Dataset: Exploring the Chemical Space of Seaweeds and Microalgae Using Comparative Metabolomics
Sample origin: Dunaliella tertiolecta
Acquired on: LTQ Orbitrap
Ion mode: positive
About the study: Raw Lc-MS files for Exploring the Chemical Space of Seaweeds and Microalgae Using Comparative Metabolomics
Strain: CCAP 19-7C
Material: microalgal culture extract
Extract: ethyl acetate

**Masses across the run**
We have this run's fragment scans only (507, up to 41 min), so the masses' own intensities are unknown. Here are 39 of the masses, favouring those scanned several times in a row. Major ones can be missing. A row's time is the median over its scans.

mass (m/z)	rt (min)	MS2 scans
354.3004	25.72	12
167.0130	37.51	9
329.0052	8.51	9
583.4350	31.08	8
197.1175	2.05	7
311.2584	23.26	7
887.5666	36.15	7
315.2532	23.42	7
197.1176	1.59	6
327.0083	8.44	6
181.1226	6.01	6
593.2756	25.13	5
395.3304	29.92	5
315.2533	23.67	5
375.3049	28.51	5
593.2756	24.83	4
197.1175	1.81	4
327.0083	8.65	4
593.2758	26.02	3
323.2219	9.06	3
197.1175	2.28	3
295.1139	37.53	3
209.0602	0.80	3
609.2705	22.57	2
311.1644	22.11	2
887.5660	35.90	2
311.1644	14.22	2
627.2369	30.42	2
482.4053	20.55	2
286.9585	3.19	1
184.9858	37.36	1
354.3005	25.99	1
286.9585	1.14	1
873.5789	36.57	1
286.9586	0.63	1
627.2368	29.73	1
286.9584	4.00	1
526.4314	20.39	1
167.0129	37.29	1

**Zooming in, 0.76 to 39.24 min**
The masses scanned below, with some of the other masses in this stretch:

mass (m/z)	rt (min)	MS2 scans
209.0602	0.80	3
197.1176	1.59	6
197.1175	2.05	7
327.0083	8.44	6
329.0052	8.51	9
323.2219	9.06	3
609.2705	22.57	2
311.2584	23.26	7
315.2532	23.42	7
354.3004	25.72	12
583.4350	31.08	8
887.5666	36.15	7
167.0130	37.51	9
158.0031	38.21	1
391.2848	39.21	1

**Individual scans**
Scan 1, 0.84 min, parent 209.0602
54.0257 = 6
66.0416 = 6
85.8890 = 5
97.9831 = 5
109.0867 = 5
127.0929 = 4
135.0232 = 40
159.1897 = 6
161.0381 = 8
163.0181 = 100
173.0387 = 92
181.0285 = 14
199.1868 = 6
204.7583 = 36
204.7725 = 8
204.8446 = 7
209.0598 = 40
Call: Probably not a sample metabolite as such: calcium adduct ion, CaC11H14Na+.

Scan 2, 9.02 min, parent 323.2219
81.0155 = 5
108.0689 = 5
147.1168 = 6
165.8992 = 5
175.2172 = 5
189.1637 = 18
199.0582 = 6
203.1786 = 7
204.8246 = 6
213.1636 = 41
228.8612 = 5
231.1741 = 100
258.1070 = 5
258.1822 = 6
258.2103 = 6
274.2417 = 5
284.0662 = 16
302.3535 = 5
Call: Ion formula probably C19H31O4+. This spectrum alone may not be enough to confirm it.
Assigned peaks:
  231.1741 C16H23O+ (C3H8O3 lost)
  213.1636 C16H21+
  203.1786 C15H23+
  189.1637 C14H21+
  147.1168 C11H15+

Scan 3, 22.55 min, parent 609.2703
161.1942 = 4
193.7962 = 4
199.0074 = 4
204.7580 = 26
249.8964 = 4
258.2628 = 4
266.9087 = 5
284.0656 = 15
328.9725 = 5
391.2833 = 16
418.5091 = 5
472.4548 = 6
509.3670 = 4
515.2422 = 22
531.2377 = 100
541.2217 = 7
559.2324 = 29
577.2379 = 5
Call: Ion formula probably C34H41O10+.
Assigned peaks:
  559.2324 C33H35O8+
  541.2217 C33H33O7+
  531.2377 C32H35O7+ (C2H6O3 lost)
  515.2422 C32H35O6+ (C2H6O4 lost)
Possible structures for C34H40O10 [M+H]+ (probability):
  Scortechinone R, C=C(C)C(O)Cc1c(O)c2c(c3c1OC(C)C3(C)C)OC13C(=CC4(OC)CC1C(C)(C)OC3(CC=C(C)C(=O)O)C4=O)C2=O: 36%
  Scortechinone X, COC1Cc2c(oc3c(CC=C(C)C)c4c(c(O)c3c2=O)C(C)(C)C(C)O4)C2=C1C(CC=C(C)C(=O)O)(C(=O)O)OC2(C)C: 6%
  not listed: 58%

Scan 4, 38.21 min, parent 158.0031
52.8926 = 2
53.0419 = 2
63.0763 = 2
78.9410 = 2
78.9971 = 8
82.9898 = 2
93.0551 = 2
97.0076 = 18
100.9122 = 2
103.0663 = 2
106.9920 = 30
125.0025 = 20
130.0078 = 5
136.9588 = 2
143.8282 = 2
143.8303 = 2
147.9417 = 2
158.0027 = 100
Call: Losses from the precursor: CO to 130.0078.

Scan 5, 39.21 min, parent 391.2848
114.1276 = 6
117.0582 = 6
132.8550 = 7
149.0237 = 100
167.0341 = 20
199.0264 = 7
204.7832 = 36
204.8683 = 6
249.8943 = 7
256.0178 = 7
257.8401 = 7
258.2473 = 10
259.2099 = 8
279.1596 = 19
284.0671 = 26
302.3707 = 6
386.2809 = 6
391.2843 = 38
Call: C24H39O4+; most likely C24H38O4 as [M+H]+. No structure assigned. Class: Benzene and substituted derivatives.
Assigned peaks:
  391.2843 C24H39O4+ precursor
  279.1596 C16H23O4+
  167.0341 C8H7O4+
  149.0237 C8H5O3+

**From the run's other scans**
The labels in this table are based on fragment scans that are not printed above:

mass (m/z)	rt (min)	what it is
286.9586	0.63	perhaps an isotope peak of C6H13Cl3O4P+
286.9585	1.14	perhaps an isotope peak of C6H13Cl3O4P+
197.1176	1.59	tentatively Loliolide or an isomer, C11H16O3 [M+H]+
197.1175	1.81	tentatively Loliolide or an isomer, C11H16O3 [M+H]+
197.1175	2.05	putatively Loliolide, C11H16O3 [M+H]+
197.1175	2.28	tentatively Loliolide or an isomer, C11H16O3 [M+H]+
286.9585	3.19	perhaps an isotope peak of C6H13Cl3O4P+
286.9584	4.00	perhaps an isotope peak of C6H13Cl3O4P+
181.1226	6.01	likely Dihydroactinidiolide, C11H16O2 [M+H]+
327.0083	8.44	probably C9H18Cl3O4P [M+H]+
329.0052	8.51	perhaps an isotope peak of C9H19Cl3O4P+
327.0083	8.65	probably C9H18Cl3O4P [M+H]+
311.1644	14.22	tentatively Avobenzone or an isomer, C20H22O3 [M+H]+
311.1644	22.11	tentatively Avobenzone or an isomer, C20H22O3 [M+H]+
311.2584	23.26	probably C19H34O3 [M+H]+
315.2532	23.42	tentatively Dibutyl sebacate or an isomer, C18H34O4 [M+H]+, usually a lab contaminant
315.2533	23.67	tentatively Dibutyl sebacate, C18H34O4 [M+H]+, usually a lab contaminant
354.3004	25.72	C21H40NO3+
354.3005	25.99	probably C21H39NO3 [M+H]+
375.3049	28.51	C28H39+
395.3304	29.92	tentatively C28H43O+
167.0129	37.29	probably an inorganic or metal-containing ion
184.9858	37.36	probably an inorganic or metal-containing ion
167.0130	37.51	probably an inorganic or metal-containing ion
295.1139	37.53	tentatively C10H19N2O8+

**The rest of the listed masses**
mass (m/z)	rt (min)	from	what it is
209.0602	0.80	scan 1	probably a calcium adduct ion
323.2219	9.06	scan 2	tentatively C19H31O4+
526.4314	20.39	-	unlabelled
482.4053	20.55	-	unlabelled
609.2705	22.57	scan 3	tentatively C34H41O10+
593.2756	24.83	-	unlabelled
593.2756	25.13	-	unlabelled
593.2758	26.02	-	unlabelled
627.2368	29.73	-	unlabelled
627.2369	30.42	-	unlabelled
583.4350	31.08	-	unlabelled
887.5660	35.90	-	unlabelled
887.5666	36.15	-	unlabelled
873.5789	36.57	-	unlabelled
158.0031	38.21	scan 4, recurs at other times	unlabelled (perhaps background, or a peak's tail)
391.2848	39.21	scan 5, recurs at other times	probably C24H38O4 [M+H]+ (perhaps background, or a peak's tail)